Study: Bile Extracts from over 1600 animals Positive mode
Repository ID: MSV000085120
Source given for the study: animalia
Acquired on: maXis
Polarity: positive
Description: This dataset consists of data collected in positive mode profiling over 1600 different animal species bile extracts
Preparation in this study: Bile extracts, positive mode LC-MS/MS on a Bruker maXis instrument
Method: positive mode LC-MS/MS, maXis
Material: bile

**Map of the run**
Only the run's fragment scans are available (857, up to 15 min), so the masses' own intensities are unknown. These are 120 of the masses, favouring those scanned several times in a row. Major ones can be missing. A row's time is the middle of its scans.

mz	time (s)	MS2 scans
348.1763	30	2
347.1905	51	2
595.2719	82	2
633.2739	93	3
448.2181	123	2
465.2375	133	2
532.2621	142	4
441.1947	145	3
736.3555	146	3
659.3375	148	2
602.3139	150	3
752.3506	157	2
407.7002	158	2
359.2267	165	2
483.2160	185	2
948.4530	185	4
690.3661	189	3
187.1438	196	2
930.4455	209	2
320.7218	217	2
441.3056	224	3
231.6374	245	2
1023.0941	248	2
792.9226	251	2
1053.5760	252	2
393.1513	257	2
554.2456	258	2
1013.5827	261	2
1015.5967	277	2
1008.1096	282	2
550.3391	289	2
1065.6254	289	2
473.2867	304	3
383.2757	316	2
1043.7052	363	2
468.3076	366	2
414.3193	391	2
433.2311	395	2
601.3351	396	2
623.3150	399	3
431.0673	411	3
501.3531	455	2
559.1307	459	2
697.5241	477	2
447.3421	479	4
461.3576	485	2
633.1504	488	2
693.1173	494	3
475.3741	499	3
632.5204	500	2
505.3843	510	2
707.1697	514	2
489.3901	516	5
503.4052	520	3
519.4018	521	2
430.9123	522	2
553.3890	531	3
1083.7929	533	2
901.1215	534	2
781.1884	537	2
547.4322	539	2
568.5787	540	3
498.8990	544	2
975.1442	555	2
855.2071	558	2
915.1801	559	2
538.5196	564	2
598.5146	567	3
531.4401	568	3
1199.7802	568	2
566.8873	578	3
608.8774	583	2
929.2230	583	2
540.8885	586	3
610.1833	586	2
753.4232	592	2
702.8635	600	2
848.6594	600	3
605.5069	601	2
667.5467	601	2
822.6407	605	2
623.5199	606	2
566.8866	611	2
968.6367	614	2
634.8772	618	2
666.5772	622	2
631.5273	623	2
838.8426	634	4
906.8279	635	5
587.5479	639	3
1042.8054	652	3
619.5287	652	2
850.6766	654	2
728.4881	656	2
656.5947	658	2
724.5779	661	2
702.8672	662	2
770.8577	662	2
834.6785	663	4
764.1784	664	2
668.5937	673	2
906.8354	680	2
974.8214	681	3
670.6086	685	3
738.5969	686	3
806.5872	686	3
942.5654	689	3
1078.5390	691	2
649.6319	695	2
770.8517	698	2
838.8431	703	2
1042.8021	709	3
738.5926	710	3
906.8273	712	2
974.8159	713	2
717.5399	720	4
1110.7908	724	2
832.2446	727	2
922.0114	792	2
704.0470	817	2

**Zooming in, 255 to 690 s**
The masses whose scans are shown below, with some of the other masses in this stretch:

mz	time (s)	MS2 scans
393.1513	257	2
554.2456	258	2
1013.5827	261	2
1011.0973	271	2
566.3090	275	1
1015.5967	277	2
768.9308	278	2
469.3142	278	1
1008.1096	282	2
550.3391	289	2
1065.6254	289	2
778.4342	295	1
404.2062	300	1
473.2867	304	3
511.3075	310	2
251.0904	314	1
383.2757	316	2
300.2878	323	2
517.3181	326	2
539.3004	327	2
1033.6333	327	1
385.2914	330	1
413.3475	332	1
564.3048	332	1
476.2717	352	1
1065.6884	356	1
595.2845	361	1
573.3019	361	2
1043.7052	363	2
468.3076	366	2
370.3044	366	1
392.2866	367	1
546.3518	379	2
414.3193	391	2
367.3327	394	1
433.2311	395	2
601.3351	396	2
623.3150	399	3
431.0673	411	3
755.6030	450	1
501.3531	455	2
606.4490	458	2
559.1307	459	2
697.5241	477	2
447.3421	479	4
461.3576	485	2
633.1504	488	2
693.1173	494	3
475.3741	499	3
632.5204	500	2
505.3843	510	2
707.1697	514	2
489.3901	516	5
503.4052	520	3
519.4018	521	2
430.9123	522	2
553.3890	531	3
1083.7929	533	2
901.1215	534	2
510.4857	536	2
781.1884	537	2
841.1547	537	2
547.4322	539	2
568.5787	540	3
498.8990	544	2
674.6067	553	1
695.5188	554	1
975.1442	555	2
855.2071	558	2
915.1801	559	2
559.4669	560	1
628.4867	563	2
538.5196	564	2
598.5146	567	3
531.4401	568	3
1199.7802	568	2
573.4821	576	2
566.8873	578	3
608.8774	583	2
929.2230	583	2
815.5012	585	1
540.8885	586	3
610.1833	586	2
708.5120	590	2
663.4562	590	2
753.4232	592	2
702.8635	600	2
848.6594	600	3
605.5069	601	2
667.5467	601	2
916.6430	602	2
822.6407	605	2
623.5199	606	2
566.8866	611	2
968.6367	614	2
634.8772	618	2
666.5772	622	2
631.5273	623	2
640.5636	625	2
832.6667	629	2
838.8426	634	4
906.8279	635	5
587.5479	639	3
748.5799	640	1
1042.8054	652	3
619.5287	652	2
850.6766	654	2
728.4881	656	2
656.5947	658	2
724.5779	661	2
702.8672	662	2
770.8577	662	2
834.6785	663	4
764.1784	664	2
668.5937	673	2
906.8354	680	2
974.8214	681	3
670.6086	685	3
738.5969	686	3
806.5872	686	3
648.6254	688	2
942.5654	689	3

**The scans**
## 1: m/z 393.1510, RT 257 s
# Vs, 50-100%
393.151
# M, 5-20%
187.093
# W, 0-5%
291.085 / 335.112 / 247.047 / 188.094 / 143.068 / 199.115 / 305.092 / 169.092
Unknown.

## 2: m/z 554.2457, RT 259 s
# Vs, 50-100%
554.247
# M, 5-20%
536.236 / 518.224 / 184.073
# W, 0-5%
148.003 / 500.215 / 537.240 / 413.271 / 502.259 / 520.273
Ion C27H34FN7O3P+; neutral C27H33FN7O3P, RDBE 15; structure open.

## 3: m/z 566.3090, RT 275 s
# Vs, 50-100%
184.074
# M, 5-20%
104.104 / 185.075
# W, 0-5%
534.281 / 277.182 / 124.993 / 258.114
Tentative composition C26H49NO10P+.
Peak formulas, by exact mass: 258.114: C15H16NO3+; 534.281: C25H45NO9P+ (CH4O lost)

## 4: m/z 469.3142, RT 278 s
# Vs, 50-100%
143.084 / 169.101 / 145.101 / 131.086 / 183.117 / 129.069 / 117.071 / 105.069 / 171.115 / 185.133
Ranked ion formulas (unconfirmed): C26H45O7+, score 0.53. Top candidate: [M+H]+ of C26H44O7. Assuming C26H45O7+: fragment formulas: 185.133 C14H17+, 183.117 C14H15+, 171.115 C13H15+, 169.101 C13H13+, 145.101 C11H13+, 143.084 C11H11+, 131.086 C10H11+, 129.069 C10H9+, 117.071 C9H9+, 105.069 C8H9+.

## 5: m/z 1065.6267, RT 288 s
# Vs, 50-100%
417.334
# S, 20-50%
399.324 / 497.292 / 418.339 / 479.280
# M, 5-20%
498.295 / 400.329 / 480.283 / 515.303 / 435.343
Composition C54H97O16S2+; not identified further. Likely class: Steroids and steroid derivatives.
Ranked candidates for C27H48O8S [2M+H]+: 5b-Cyprinol sulfate, CC(CCCC(CO)COS(=O)(=O)O)C1CCC2C3C(O)CC4CC(O)CCC4(C)C3CC(O)C12C (0.24); CC(CCCC(CO)COS(=O)(=O)O)C1CCC2C3C(O)CC4CC(O)CCC4(C)C3C(O)CC12C (0.07); CC(CCCC(C)(O)COS(=O)(=O)O)C1CCC2C3C(O)CC4CC(O)CCC4(C)C3CC(O)C12C (0.03); something else (0.66)
Peak formulas, by exact mass: 435.343: C27H47O4+

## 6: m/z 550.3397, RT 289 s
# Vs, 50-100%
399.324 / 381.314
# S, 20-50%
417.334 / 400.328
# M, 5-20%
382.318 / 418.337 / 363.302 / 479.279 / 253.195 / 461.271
Likely CC(CCCC(C)(O)COS(=O)(=O)O)C1CCC2C3C(O)CC4CC(O)CCC4(C)C3CC(O)C12C or a close isomer (C27H48O8S, [M+NH4]+).
Ranked candidates for C27H48O8S [M+NH4]+: CC(CCCC(C)(O)COS(=O)(=O)O)C1CCC2C3C(O)CC4CC(O)CCC4(C)C3CC(O)C12C (0.18); 5b-Cyprinol sulfate, CC(CCCC(CO)COS(=O)(=O)O)C1CCC2C3C(O)CC4CC(O)CCC4(C)C3CC(O)C12C (0.08); something else (0.74)
Peak formulas, by exact mass: 381.314: C24H45OS+; 399.324: C24H47O2S+; 417.334: C24H49O3S+; 461.271: C27H41O4S+; 479.279: C27H43O5S+

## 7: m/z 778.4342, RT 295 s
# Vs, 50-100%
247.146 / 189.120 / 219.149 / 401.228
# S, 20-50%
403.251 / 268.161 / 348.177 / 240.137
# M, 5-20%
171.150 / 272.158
Low-mass fragments fit 171.150 C9H19N2O+.

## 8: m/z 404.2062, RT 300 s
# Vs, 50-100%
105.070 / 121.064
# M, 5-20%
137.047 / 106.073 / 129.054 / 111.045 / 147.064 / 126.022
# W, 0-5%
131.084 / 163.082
Likely formula C22H26O6 ([M+NH4]+, ion C22H30NO6+). This scan alone may not settle the call.
Ranked candidates for C22H26O6 [M+NH4]+: Cc1ccc(C2OC3COC(c4ccc(C)cc4)OC3C(C(O)CO)O2)cc1 (0.28); Cc1ccc(C2OCC(C3OC(c4ccc(C)cc4)OC3C(O)CO)O2)cc1 (0.09); Cc1ccc(C2OCC(C(O)C(O)C3COC(c4ccc(C)cc4)O3)O2)cc1 (0.08); Cc1ccc(COC2OC3COC(c4ccc(C)cc4)OC3C(O)C2O)cc1 (0.06); CC1(c2ccccc2)OC2COC(C)(c3ccccc3)OC2C(C(O)CO)O1 (0.04); something else (0.45)
Peak formulas, by exact mass: 105.070: C8H9+; 111.045: C6H7O2+; 121.064: C8H9O+; 129.054: C6H9O3+; 131.084: C10H11+; 147.064: C6H11O4+

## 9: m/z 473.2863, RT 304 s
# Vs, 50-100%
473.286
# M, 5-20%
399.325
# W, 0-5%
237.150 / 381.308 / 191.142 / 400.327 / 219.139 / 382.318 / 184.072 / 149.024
No confident match or formula.

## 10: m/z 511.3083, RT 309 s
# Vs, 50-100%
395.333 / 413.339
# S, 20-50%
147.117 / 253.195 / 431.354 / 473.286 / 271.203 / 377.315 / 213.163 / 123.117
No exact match. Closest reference: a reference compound, CC(CCCC(C)(O)COS(=O)(=O)O)C1CCC2C3C(O)CC4CC(O)CCC4(C)C3CC(O)C12C ([M+H-2H2O]+ 497.2931), shifted by +14.0157 (+CH2). Ion formula C28H47O6S+. Reads as one more CH2 (methylated form or homolog). The link is tentative.
Peak formulas, by exact mass: 123.117: C9H15+; 147.117: C11H15+; 213.163: C16H21+; 395.333: C25H47OS+; 413.339: C28H45O2+ (H2O4S lost); 431.354: C28H47O3+ (SO3 lost)

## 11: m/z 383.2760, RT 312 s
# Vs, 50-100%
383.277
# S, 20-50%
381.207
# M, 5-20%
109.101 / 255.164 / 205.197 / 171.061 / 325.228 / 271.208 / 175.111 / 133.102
Tentative composition C20H40NaO5+. Another ion of the same compound would help confirm this.

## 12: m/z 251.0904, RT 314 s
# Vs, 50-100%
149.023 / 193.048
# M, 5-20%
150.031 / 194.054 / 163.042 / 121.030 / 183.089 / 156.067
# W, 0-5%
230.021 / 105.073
Tentative composition C13H15O5+.
Peak formulas, by exact mass: 149.023: C8H5O3+; 193.048: C10H9O4+ (C3H6O lost)

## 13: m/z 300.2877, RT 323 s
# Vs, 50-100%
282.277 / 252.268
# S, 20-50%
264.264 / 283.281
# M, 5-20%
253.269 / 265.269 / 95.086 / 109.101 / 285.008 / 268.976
Composition C18H38NO2+; not identified further. This scan alone may not settle the call.
Peak formulas, by exact mass: 95.086: C7H11+; 109.101: C8H13+; 252.268: C17H34N+ (CH4O2 lost); 282.277: C18H36NO+ (H2O lost)

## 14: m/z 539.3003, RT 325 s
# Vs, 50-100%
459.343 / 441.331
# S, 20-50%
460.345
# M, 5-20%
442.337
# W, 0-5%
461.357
Likely formula C27H48O7S ([M+Na]+, ion C27H48NaO7S+).
Peak formulas, by exact mass: 441.331: C27H46NaO3+ (H2O4S lost); 459.343: C27H48NaO4+ (SO3 lost)

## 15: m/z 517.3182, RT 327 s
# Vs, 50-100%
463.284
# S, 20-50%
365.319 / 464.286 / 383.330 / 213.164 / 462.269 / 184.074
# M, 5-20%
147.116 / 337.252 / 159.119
Elutes with scan 14, and the two masses fit one molecule, C27H48O7S, as [M+Na]+ there and [M+H]+ here. That would make the ion C27H49O7S+.
Ranked candidates for C27H48O7S [M+H]+: CC(CCCC(C)C1CCC2C3C(O)CC4CC(O)CCC4(C)C3CC(O)C12C)COS(=O)(=O)O (in silico) (0.13); something else (0.87)
Peak formulas, by exact mass: 147.116: C11H15+; 159.119: C9H19S+; 213.164: C16H21+; 365.319: C24H45S+; 383.330: C24H47OS+; 463.284: C27H43O4S+ (3 H2O lost)

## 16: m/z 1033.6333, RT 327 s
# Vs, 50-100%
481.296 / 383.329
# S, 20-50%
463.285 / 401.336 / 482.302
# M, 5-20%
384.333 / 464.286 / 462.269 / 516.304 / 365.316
Tentative composition C54H97O14S2+. Likely class: Steroids and steroid derivatives.
Peak formulas, by exact mass: 365.316: C27H41+; 401.336: C27H45O2+

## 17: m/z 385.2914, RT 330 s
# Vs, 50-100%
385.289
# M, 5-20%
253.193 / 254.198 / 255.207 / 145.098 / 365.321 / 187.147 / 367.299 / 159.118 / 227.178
No confident match or formula.

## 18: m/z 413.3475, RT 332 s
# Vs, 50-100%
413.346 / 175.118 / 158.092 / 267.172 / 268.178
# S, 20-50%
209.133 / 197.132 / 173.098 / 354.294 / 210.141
Likely formula C22H44N4O3 ([M+H]+, ion C22H45N4O3+). Likely class: Carboxylic acids and derivatives.
Ranked candidates for C22H44N4O3 [M+H]+: C16:0 N-Acyl Arginine, CCCCCCCCCCCCCCCC(=O)NC(CCCN=C(N)N)C(=O)O (0.47); something else (0.53)
Peak formulas, by exact mass: 158.092: C6H12N3O2+; 175.118: C6H15N4O2+; 197.132: C15H17+; 209.133: C16H17+; 413.346: C22H45N4O3+ precursor

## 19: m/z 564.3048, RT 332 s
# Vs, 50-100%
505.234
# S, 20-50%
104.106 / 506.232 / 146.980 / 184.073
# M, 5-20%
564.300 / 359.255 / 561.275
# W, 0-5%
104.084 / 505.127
Likely the lipid LPC 20:5 (C28H48NO7P, [M+Na]+).
Peak formulas, by exact mass: 104.106: C5H14NO+; 146.980: C2H5NaO4P+; 505.234: C25H39NaO7P+ (C3H9N lost); 506.232: C24H38NNaO7P+ (C4H10 lost); 564.300: C28H48NNaO7P+ precursor

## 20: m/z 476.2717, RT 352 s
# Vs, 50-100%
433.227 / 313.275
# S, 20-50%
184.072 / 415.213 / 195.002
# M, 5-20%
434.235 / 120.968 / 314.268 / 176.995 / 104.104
Likely the lipid LPE 16:0 (C21H44NO7P, [M+Na]+).
Peak formulas, by exact mass: 120.968: C2H2O4P+; 195.002: C3H9NaO6P+; 313.275: C19H37O3+; 314.268: C18H36NO3+; 433.227: C19H39NaO7P+ (C2H5N lost)

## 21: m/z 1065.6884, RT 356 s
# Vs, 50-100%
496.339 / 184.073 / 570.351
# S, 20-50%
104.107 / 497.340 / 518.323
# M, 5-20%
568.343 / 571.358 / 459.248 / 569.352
Composition C52H104N2NaO14P2+; not identified further. This scan alone may not settle the call.
Peak formulas, by exact mass: 104.107: C5H14NO+

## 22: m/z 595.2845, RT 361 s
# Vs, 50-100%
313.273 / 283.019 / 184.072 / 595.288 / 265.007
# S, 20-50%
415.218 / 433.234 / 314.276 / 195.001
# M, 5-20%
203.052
Mass differences fit C6H10O5 to 433.234, C6H12O6 to 415.218. Ranked ion formulas (unconfirmed): C29H43N2O11+, score 0.25.

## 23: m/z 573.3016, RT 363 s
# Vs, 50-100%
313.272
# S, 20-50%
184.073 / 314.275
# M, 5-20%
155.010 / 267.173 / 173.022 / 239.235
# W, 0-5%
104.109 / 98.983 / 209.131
Ranked ion formulas (unconfirmed): C25H50O12P+, score 0.25.

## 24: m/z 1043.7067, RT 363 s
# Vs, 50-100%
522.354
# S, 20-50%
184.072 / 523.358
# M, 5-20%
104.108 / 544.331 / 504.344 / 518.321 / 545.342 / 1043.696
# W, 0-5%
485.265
Composition C52H105N2O14P2+; not identified further. Some main peaks are unassigned, so the spectrum may be mixed.

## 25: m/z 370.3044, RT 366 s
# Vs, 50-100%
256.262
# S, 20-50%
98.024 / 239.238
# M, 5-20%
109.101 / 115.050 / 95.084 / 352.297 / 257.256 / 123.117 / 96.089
Likely 2-(hexadecanoylamino)butanediamide, CCCCCCCCCCCCCCCC(=O)NC(CC(N)=O)C(N)=O or a close isomer (C20H39N3O3, [M+H]+).
Peak formulas, by exact mass: 95.084: C7H11+; 98.024: C4H4NO2+; 109.101: C8H13+; 115.050: C4H7N2O2+; 123.117: C9H15+; 239.238: C16H31O+; 256.262: C16H34NO+; 257.256: C15H33N2O+; 352.297: C20H38N3O2+ (H2O lost)

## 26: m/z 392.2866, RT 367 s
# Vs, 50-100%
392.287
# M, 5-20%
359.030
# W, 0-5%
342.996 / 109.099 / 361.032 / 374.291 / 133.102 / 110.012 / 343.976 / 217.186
Appears at about the same time as scan 25, and the two masses fit one molecule, C20H39N3O3, as [M+H]+ there and [M+Na]+ here. So this ion is probably C20H39N3NaO3+.

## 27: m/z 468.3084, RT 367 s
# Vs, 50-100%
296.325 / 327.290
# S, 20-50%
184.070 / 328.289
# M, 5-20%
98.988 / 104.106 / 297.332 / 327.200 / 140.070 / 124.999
Tentative composition C22H47NO7P+. Likely class: Glycerophospholipids.
Peak formulas, by exact mass: 104.106: C5H14NO+; 124.999: C2H6O4P+; 140.070: C7H10NO2+; 327.290: C20H39O3+

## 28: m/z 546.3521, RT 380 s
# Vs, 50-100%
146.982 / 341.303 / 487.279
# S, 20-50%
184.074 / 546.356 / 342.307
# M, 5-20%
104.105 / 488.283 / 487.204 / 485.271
Tentative: LPC 18:0 (C26H54NO7P, [M+Na]+). Compound class: lysophosphatidylcholine.
Peak formulas, by exact mass: 104.105: C5H14NO+; 341.303: C21H41O3+; 487.279: C23H45NaO7P+ (C3H9N lost); 546.356: C26H54NNaO7P+ precursor

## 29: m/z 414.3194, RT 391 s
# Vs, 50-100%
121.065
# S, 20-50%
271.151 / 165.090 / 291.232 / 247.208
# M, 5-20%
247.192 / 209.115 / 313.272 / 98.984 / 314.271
Tentative composition C23H44NO5+.
Peak formulas, by exact mass: 121.065: C8H9O+; 165.090: C10H13O2+; 209.115: C12H17O3+; 247.192: C13H27O4+; 271.151: C14H23O5+; 313.272: C19H37O3+; 314.271: C18H36NO3+

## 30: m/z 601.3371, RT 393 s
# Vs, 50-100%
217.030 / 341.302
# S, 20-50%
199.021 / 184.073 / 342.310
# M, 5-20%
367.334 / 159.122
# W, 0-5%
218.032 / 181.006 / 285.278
Tentative composition C27H54O12P+. This scan alone may not settle the call.
Peak formulas, by exact mass: 199.021: C8H7O6+; 285.278: C18H37O2+; 341.302: C21H41O3+

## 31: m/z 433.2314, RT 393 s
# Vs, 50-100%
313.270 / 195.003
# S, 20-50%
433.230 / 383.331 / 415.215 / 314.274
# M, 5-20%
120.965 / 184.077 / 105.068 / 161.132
Composition C19H39NaO7P+; not identified further.

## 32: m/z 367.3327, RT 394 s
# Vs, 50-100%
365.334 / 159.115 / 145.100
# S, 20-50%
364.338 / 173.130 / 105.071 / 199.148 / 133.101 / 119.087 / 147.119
Tentative composition C27H43+. This scan alone may not settle the call.
Peak formulas, by exact mass: 105.071: C8H9+; 119.087: C9H11+; 133.101: C10H13+; 145.100: C11H13+; 159.115: C12H15+; 173.130: C13H17+; 199.148: C15H19+

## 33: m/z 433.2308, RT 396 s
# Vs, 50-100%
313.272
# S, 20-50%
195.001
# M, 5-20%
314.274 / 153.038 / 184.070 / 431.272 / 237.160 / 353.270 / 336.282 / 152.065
Tentative composition C19H39NaO7P+.

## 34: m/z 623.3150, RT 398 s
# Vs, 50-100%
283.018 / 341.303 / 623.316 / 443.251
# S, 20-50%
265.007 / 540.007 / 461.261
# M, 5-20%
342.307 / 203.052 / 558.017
Tentatively the lipid LPI 18:0 (C27H53O12P, [M+Na]+).
Peak formulas, by exact mass: 203.052: C6H12NaO6+; 341.303: C21H41O3+; 443.251: C21H41NaO6P+; 461.261: C21H43NaO7P+; 623.316: C27H53NaO12P+ precursor

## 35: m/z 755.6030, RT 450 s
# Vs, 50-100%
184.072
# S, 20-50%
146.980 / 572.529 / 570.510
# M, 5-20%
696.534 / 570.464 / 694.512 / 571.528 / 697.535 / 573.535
Likely the lipid SM 38:3;O2 (C43H83N2O6P, [M+H]+).
Peak formulas, by exact mass: 184.072: C5H15NO4P+; 570.464: C33H65NO4P+; 696.534: C40H75NO6P+ (C3H9N lost)

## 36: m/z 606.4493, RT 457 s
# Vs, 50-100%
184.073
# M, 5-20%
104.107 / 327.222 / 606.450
[M+H]+ of LPC 24:1, C32H64NO7P (rule-based lipid annotation).
Peak formulas, by exact mass: 104.107: C5H14NO+; 606.450: C32H65NO7P+ precursor

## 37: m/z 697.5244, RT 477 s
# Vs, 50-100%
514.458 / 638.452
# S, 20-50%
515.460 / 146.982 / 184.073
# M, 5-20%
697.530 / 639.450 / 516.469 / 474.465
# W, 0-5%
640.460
Likely formula C37H75N2O6P ([M+Na]+, ion C37H75N2NaO6P+).
Peak formulas, by exact mass: 146.982: C2H5NaO4P+; 638.452: C34H66NNaO6P+ (C3H9N lost); 639.450: C33H65N2NaO6P+ (C4H10 lost); 640.460: C34H68NNaO6P+ (C3H7N lost); 697.530: C37H75N2NaO6P+ precursor

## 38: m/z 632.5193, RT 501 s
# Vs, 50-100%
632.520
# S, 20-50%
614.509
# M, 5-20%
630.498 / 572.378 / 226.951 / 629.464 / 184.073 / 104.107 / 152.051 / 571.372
Mass differences fit H2O to 614.509. Low-mass fragments fit 104.107 C5H14NO+. Commonly read as 104.107 (choline), though other structures fit.

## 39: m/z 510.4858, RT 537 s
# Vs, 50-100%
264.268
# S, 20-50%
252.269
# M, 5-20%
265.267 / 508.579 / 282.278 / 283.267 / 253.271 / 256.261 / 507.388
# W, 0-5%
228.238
The fragments point to ceramide: Cer 18:1;O2/14:0, C32H63NO3, [M+H]+.
Peak formulas, by exact mass: 252.269: C17H34N+; 256.261: C16H34NO+; 264.268: C18H34N+; 282.278: C18H36NO+

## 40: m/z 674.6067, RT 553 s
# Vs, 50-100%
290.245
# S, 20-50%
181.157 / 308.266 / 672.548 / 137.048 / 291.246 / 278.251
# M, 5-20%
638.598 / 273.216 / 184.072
Tentative composition C43H80NO4+.
Peak formulas, by exact mass: 181.157: C12H21O+; 290.245: C19H32NO+

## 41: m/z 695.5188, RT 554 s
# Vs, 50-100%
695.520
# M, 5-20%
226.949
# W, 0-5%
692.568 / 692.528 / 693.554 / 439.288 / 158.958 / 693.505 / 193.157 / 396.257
Tentative composition C42H72NaO6+. This scan alone may not settle the call.

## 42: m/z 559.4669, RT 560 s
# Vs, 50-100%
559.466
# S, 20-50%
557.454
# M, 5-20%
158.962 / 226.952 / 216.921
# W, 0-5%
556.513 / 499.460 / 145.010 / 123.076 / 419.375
Tentative composition C36H63O4+. Another ion of the same compound would help confirm this.

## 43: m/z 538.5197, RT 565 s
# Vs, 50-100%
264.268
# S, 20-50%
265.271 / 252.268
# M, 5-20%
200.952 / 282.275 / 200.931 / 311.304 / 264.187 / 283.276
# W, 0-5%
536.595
Cer 18:1;O2/16:0, C34H67NO3, [M+H]+; ceramide by its class-specific fragments.
Peak formulas, by exact mass: 252.268: C17H34N+; 264.268: C18H34N+

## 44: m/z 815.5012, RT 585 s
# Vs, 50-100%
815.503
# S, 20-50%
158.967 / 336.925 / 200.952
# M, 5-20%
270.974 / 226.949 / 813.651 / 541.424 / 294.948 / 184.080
Tentative composition C45H77KO8P+. Another ion of the same compound would help confirm this.

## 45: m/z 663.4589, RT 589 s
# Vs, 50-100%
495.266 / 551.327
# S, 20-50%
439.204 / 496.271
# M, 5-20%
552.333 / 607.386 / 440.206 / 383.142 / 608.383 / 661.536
Formula C42H63O4P, ion [M+H]+. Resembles Tris(2,4-di-tert-butylphenyl)phosphate (CC(C)(C)c1ccc(OP(=O)(Oc2ccc(C(C)(C)C)cc2C(C)(C)C)Oc2ccc(C(C)(C)C)cc2C(C)(C)C)c(C(C)(C)C)c1) but not peak for peak; possibly an isomer. Belongs to Organic acids and derivatives > Organic phosphoric acids and derivatives.
Peak formulas, by exact mass: 383.142: C22H24O4P+; 439.204: C26H32O4P+; 495.266: C30H40O4P+; 551.327: C34H48O4P+

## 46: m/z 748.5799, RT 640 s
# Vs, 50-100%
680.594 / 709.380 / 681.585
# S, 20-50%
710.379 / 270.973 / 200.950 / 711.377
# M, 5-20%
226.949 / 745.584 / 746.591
Tentatively the lipid PC 33:0 (C41H82NO8P, [M+H]+). Some main peaks are unassigned, so the spectrum may be mixed.

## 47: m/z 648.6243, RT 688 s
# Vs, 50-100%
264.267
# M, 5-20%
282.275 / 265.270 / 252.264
ceramide; Cer 18:1;O2/24:1; C42H81NO3; [M+H]+.
Peak formulas, by exact mass: 264.267: C18H34N+

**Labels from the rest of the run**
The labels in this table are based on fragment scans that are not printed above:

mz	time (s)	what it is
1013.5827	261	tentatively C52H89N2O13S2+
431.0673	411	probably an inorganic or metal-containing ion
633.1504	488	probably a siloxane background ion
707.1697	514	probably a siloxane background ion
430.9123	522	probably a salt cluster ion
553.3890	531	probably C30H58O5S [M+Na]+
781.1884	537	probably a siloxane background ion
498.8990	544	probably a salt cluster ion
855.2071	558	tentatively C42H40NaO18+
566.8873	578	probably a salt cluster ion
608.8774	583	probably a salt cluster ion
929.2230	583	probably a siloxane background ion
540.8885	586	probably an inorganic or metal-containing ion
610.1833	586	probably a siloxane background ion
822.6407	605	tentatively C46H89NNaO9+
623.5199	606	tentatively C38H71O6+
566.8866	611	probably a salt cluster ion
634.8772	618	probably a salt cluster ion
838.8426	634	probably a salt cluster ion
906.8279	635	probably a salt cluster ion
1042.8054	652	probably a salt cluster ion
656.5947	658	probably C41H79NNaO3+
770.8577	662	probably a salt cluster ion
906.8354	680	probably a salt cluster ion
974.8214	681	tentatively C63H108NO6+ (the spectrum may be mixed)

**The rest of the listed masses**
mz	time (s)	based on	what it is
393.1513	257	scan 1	unknown
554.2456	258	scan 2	C27H34FN7O3P+
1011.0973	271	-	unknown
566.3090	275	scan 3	tentatively C26H49NO10P+
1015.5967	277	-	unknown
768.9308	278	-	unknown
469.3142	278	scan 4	unknown
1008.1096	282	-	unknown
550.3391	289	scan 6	likely CC(CCCC(C)(O)COS(=O)(=O)O)C1CCC2C3C(O)CC4CC(O)CCC4(C)C3CC(O)C12C or an isomer, C27H48O8S [M+NH4]+
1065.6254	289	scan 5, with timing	probably [2M+H]+ of the molecule that gives 550.3391 (C27H48O8S)
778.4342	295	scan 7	unknown
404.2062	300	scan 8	probably C22H26O6 [M+NH4]+
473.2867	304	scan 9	unknown
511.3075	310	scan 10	C28H47O6S+
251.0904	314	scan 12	tentatively C13H15O5+
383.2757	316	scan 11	tentatively C20H40NaO5+
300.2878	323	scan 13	probably C18H38NO2+
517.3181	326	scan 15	probably C27H48O7S [M+H]+
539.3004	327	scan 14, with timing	probably [M+Na]+ of the molecule that gives 517.3181 (C27H48O7S)
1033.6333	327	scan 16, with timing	probably [2M+H]+ of the molecule that gives 517.3181 (C27H48O7S)
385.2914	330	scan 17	unknown
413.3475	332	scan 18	probably C22H44N4O3 [M+H]+
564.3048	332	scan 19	likely LPC 20:5, C28H48NO7P [M+Na]+
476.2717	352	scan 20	likely LPE 16:0, C21H44NO7P [M+Na]+
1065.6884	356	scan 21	probably C52H104N2NaO14P2+
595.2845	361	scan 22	unknown
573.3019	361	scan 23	unknown
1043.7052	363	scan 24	probably C52H105N2O14P2+ (the spectrum may be mixed)
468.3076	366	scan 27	tentatively C22H47NO7P+
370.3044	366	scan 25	likely 2-(hexadecanoylamino)butanediamide or an isomer, C20H39N3O3 [M+H]+
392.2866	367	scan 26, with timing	probably [M+Na]+ of the molecule that gives 370.3044 (likely 2-(hexadecanoylamino)butanediamide or an isomer)
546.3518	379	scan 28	tentatively LPC 18:0 or an isomer, C26H54NO7P [M+Na]+
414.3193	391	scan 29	tentatively C23H44NO5+
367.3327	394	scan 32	tentatively C27H43+
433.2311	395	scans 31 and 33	probably C19H39NaO7P+
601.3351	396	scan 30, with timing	probably [M+H]+ of the molecule that gives 623.3150 (tentatively LPI 18:0)
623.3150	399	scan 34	tentatively LPI 18:0, C27H53O12P [M+Na]+
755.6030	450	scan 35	likely SM 38:3;O2, C43H83N2O6P [M+H]+
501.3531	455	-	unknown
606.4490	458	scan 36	LPC 24:1, C32H64NO7P [M+H]+
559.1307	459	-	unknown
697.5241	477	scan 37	probably C37H75N2O6P [M+Na]+
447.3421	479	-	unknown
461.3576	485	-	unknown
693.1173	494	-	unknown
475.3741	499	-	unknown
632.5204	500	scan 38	unknown
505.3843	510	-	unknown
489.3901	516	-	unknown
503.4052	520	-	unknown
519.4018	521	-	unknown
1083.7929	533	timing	probably [2M+Na]+ of the molecule that gives 553.3890 (C30H58O5S)
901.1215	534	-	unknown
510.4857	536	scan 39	Cer 18:1;O2/14:0, C32H63NO3 [M+H]+
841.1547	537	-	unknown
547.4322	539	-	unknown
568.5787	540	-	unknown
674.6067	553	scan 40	tentatively C43H80NO4+
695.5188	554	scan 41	tentatively C42H72NaO6+
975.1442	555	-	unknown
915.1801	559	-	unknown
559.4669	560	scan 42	tentatively C36H63O4+
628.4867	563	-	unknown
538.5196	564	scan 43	Cer 18:1;O2/16:0, C34H67NO3 [M+H]+
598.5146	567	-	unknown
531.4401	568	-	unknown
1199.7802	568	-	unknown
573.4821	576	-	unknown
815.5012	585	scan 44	tentatively C45H77KO8P+
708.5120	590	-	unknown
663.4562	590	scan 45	tentatively Tris(2,4-di-tert-butylphenyl)phosphate or an isomer, C42H63O4P [M+H]+, usually a lab contaminant
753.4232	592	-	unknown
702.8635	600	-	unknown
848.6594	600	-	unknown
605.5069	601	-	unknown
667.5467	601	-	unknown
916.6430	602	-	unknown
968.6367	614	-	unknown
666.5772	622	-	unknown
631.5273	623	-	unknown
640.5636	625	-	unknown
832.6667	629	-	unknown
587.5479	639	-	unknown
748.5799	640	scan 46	tentatively PC 33:0, C41H82NO8P [M+H]+ (the spectrum may be mixed)
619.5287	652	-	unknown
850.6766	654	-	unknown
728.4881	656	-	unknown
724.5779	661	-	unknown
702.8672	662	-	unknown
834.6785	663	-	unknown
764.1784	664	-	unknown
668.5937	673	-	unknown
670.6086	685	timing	probably [M+Na]+ of the molecule that gives 648.6254 (Cer 18:1;O2/24:1)
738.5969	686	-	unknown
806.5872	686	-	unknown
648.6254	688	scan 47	Cer 18:1;O2/24:1, C42H81NO3 [M+H]+
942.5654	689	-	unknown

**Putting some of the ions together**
- At 289 s, 2 masses probably come from one molecule, likely CC(CCCC(C)(O)COS(=O)(=O)O)C1CCC2C3C(O)CC4CC(O)CCC4(C)C3CC(O)C12C or an isomer (C27H48O8S): 550.3391 [M+NH4]+ and 1065.6254 [2M+H]+.
- At 326 s, 3 masses probably come from one molecule, C27H48O7S: 517.3181 [M+H]+, 539.3004 [M+Na]+ and 1033.6333 [2M+H]+.
- At 366 s, 2 masses probably come from one molecule, likely 2-(hexadecanoylamino)butanediamide or an isomer (C20H39N3O3): 370.3044 [M+H]+ and 392.2866 [M+Na]+.
- At 399 s, 2 masses probably come from one molecule, tentatively LPI 18:0 (C27H53O12P): 623.3150 [M+Na]+ and 601.3351 [M+H]+.
- At 531 s, 2 masses probably come from one molecule, C30H58O5S: 553.3890 [M+Na]+ and 1083.7929 [2M+Na]+.
- At 688 s, 2 masses probably come from one molecule, Cer 18:1;O2/24:1 (C42H81NO3): 648.6254 [M+H]+ and 670.6086 [M+Na]+.